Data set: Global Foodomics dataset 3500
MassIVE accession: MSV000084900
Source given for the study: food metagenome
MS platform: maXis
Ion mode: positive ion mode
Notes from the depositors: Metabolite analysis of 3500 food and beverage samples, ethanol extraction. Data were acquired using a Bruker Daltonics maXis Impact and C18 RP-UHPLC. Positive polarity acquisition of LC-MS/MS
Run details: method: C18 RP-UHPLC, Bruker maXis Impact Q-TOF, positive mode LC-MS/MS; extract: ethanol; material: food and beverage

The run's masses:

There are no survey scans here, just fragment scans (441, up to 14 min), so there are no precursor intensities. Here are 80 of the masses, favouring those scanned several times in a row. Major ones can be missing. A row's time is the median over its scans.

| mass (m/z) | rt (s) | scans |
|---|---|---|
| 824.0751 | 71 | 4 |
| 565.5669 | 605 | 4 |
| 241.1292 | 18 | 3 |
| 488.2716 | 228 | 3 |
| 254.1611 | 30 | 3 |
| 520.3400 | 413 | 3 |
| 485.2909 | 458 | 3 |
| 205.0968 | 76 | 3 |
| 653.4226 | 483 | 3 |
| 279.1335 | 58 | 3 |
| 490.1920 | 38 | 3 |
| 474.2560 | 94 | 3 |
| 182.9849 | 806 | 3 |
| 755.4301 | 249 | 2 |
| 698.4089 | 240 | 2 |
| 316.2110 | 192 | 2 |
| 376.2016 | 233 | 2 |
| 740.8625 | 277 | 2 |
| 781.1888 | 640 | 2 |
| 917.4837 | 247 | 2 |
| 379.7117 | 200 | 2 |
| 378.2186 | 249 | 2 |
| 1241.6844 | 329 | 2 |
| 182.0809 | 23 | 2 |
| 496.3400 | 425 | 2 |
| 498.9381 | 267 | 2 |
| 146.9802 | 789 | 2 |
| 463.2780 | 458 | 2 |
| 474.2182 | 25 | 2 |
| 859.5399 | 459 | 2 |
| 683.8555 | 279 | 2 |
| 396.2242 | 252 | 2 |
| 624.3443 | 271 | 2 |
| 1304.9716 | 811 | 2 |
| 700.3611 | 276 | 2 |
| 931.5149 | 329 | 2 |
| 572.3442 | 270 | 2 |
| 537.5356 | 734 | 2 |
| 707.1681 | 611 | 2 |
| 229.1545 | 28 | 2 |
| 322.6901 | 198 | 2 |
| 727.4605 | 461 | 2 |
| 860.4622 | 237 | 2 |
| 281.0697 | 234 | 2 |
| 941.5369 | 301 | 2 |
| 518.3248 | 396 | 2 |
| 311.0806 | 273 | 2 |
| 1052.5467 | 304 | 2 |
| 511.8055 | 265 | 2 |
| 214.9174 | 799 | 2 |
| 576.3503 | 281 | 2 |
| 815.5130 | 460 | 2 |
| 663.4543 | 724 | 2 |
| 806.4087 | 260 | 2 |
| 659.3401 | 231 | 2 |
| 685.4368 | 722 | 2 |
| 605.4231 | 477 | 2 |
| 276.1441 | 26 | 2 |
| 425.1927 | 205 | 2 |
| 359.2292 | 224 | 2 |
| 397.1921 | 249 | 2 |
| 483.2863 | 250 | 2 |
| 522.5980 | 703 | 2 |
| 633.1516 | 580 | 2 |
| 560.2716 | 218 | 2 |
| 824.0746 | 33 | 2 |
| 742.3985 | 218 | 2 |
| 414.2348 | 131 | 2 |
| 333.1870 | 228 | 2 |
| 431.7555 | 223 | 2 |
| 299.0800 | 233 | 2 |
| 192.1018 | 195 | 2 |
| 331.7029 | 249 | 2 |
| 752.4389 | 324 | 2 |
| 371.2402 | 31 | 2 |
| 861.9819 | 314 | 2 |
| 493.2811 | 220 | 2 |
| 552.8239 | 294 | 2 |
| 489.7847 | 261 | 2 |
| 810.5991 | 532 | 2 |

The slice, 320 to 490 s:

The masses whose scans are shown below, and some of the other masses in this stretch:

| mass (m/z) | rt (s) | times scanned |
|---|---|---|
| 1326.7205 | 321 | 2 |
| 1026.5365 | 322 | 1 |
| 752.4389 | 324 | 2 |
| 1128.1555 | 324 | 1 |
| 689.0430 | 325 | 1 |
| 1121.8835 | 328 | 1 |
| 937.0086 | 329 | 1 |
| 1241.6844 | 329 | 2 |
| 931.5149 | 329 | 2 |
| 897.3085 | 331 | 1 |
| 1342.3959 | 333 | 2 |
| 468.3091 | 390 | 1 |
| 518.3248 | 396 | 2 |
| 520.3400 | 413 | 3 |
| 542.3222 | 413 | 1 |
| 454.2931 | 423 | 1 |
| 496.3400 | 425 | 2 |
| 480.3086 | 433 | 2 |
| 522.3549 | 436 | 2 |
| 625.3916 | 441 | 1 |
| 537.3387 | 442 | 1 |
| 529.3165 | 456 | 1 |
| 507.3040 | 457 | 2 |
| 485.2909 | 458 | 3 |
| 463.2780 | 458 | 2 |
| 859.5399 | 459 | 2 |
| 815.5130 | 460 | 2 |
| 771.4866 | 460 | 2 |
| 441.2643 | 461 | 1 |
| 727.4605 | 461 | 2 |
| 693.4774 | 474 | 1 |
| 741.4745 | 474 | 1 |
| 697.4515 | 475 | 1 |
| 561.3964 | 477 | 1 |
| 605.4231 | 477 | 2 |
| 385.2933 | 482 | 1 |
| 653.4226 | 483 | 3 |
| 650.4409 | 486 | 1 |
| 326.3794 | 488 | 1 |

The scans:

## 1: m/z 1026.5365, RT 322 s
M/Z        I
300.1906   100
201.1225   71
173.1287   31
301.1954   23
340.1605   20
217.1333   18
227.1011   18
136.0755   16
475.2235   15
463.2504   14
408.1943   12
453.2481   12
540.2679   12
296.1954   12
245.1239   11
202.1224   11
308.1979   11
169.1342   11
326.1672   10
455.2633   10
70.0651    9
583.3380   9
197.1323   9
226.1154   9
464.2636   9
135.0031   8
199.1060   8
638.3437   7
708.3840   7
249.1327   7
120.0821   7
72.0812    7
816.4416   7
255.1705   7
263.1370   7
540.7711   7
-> By mass alone: 169.1342 C9H17N2O+, 72.0812 C4H10N+, 70.0651 C4H8N+.

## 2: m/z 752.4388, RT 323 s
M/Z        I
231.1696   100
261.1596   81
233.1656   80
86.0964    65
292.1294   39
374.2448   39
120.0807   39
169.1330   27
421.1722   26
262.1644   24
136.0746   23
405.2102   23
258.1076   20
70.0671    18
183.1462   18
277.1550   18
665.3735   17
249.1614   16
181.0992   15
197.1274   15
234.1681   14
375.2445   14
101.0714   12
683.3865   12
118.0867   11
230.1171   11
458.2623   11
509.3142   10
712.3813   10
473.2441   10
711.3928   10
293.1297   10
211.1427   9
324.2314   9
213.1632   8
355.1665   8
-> By mass alone: 120.0807 C8H10N+, 118.0867 C5H12NO2+, 101.0714 C4H9N2O+, 86.0964 C5H12N+. Commonly read as 120.0807 (phenylalanine immonium), 86.0964 (leucine or isoleucine immonium), though other structures fit.

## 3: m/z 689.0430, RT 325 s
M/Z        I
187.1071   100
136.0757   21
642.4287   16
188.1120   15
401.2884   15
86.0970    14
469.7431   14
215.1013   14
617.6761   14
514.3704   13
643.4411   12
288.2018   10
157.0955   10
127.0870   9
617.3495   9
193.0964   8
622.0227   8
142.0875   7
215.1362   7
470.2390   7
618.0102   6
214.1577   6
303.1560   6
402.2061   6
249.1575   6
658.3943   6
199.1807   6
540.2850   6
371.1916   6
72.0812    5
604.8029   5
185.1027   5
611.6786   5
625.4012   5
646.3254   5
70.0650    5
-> By mass alone: 136.0757 C8H10NO+, 127.0870 C6H11N2O+, 86.0970 C5H12N+, 72.0812 C4H10N+. Commonly read as 136.0757 (tyrosine immonium), though other structures fit.

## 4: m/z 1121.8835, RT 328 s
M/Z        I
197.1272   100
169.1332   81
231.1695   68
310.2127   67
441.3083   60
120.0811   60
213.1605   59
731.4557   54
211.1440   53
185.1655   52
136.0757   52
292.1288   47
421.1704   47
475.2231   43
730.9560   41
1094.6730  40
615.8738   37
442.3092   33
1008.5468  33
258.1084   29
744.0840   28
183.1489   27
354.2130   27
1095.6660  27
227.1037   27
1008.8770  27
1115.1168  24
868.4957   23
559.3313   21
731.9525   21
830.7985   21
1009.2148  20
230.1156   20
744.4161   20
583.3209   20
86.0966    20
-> By mass alone: 136.0757 C8H10NO+, 120.0811 C8H10N+, 86.0966 C5H12N+. Commonly read as 136.0757 (tyrosine immonium), 120.0811 (phenylalanine immonium), 86.0966 (leucine or isoleucine immonium), though other structures fit.

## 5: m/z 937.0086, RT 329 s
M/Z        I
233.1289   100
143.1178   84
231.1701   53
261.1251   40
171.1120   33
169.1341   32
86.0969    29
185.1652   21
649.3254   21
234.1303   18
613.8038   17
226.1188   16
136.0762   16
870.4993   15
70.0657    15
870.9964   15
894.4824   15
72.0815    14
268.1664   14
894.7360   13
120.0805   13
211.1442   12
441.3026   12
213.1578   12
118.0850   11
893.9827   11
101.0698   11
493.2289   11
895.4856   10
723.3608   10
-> By mass alone: 169.1341 C9H17N2O+, 143.1178 C7H15N2O+, 136.0762 C8H10NO+, 120.0805 C8H10N+, 101.0698 C4H9N2O+, 86.0969 C5H12N+, 72.0815 C4H10N+, 70.0657 C4H8N+. Commonly read as 136.0762 (tyrosine immonium), 86.0969 (leucine or isoleucine immonium), 70.0657 (proline immonium), though other structures fit.

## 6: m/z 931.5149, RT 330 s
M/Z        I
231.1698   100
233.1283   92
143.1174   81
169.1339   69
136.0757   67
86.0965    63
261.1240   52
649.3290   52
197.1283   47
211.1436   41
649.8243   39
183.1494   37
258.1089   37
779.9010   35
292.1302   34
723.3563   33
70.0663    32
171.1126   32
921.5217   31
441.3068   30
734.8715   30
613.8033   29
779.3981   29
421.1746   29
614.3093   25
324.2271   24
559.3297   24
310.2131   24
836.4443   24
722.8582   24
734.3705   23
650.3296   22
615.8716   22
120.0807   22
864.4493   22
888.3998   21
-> By mass alone: 169.1339 C9H17N2O+, 136.0757 C8H10NO+, 120.0807 C8H10N+, 86.0965 C5H12N+. Commonly read as 136.0757 (tyrosine immonium), 120.0807 (phenylalanine immonium), 86.0965 (leucine or isoleucine immonium), though other structures fit.

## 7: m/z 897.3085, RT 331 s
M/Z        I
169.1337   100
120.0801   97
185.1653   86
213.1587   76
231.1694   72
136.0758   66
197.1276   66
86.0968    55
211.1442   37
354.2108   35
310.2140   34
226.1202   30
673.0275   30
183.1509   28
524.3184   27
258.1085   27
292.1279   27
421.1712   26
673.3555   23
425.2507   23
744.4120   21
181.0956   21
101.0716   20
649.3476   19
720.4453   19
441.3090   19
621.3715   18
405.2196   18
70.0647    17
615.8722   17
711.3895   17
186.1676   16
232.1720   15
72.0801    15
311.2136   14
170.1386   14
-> By mass alone: 169.1337 C9H17N2O+, 136.0758 C8H10NO+, 120.0801 C8H10N+, 101.0716 C4H9N2O+, 86.0968 C5H12N+, 72.0801 C4H10N+, 70.0647 C4H8N+. Commonly read as 136.0758 (tyrosine immonium), 120.0801 (phenylalanine immonium), 86.0968 (leucine or isoleucine immonium), though other structures fit.

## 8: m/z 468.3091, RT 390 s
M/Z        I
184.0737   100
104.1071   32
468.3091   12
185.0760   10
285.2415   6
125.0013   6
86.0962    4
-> Fragments are those of a lysophosphatidylcholine. Mass fits LPC 14:0, C22H46NO7P, as [M+H]+.
Assigned peaks:
m/z 468.3091 C22H47NO7P+ (precursor)
m/z 285.2415 C17H33O3+ (C5H14NO4P lost)
m/z 184.0737 C5H15NO4P+
m/z 104.1071 C5H14NO+
m/z 86.0962 C5H12N+

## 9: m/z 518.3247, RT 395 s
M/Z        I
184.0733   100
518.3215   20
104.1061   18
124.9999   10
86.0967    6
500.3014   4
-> [M+H]+ of LPC 18:3, C26H48NO7P (rule-based lipid annotation).
Assigned peaks:
m/z 518.3215 C26H49NO7P+ (precursor)
m/z 184.0733 C5H15NO4P+
m/z 124.9999 C2H6O4P+
m/z 104.1061 C5H14NO+
m/z 86.0967 C5H12N+

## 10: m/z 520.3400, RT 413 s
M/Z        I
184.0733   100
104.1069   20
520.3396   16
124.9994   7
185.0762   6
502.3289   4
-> [M+H]+ of LPC 18:2, C26H50NO7P (rule-based lipid annotation). The chain is known only by its carbons and double bonds.
Assigned peaks:
m/z 520.3396 C26H51NO7P+ (precursor)
m/z 502.3289 C26H49NO6P+ (H2O lost)
m/z 184.0733 C5H15NO4P+
m/z 124.9994 C2H6O4P+
m/z 104.1069 C5H14NO+

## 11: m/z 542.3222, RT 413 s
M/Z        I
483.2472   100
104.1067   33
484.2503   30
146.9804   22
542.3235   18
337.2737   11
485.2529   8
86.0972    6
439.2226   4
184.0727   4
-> Elutes with scan 10, and the two masses fit one molecule, C26H50NO7P, as [M+H]+ there and [M+Na]+ here. That would make the ion C26H50NNaO7P+.
Assigned peaks:
m/z 542.3235 C26H50NNaO7P+ (precursor)
m/z 483.2472 C23H41NaO7P+ (C3H9N lost)
m/z 439.2226 C21H37NaO6P+ (C5H13NO lost)
m/z 337.2737 C21H37O3+
m/z 104.1067 C5H14NO+
m/z 86.0972 C5H12N+

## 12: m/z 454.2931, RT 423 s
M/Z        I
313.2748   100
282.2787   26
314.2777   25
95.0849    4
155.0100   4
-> LPE 16:0, C21H44NO7P, [M+H]+; lysophosphatidylethanolamine by its class-specific fragments. The spectrum gives chain length, not branching or attachment site.
Assigned peaks:
m/z 313.2748 C19H37O3+ (C2H8NO4P lost)
m/z 282.2787 C18H36NO+ (C3H9O6P lost)
m/z 155.0100 C3H8O5P+
m/z 95.0849 C7H11+

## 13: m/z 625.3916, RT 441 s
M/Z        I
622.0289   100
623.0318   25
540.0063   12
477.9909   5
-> Best ion formula, uncertain: C32H58NaO10+. This ion alone may not settle the call. Much of the strong signal is not assigned to this ion.

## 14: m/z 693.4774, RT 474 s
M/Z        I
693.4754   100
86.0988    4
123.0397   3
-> Best ion formula, uncertain: C34H70NaO12+. This ion alone may not settle the call.

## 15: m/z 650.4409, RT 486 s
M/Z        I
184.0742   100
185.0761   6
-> Probably PS O-27:1, C33H64NO9P, as [M+H]+. (p = 0.80)

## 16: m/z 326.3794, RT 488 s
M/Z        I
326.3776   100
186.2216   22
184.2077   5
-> [M]+ of C22H48N; probably Didecyl-dimethylammonium, CCCCCCCCCC[N+](C)(C)CCCCCCCCCC or a near isomer. (p = 0.88). Likely class: Organonitrogen compounds. A better scan would help confirm this.
Assigned peaks:
m/z 326.3776 C22H48N+ (precursor)
m/z 186.2216 C12H28N+ (C10H20 lost)

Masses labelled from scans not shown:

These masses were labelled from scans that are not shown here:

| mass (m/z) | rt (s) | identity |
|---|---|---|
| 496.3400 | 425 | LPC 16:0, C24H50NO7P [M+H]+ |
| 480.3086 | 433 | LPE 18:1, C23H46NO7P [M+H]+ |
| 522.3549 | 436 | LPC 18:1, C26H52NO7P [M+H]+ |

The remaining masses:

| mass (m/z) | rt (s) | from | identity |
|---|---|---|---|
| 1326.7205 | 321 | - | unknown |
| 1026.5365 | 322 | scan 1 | unknown |
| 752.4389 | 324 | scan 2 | unknown |
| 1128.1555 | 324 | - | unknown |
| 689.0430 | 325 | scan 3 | unknown |
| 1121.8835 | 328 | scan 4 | unknown |
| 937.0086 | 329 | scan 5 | unknown |
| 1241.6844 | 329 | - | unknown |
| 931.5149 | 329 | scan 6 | unknown |
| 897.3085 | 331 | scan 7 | unknown |
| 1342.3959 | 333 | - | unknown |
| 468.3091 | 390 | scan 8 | LPC 14:0, C22H46NO7P [M+H]+ |
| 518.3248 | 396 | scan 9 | LPC 18:3, C26H48NO7P [M+H]+ |
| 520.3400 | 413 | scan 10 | LPC 18:2, C26H50NO7P [M+H]+ |
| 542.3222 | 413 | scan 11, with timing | probably [M+Na]+ of the molecule that gives 520.3400 (LPC 18:2) |
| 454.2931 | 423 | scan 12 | LPE 16:0, C21H44NO7P [M+H]+ |
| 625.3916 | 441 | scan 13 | tentatively C32H58NaO10+ (the spectrum may be mixed) |
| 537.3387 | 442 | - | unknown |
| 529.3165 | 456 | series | likely an ethoxylated polymer, in a series with steps of C2H4O |
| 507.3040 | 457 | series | likely an ethoxylated polymer, in a series with steps of C2H4O |
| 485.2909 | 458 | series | likely an ethoxylated polymer, in a series with steps of C2H4O |
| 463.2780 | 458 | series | likely an ethoxylated polymer, in a series with steps of C2H4O |
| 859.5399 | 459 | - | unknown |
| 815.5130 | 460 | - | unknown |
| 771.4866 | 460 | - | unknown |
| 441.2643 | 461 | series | likely an ethoxylated polymer, in a series with steps of C2H4O |
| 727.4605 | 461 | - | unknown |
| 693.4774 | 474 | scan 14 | tentatively C34H70NaO12+ |
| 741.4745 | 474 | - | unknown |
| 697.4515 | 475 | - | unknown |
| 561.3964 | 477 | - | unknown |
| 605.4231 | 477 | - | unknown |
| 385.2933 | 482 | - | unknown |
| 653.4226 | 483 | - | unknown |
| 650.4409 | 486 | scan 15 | likely PS O-27:1, C33H64NO9P [M+H]+ |
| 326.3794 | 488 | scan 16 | likely Didecyl-dimethylammonium or an isomer, C22H48N [M]+, usually a lab contaminant |

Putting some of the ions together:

- At 413 s, 2 masses probably come from one molecule, LPC 18:2 (C26H50NO7P): 520.3400 [M+H]+ and 542.3222 [M+Na]+.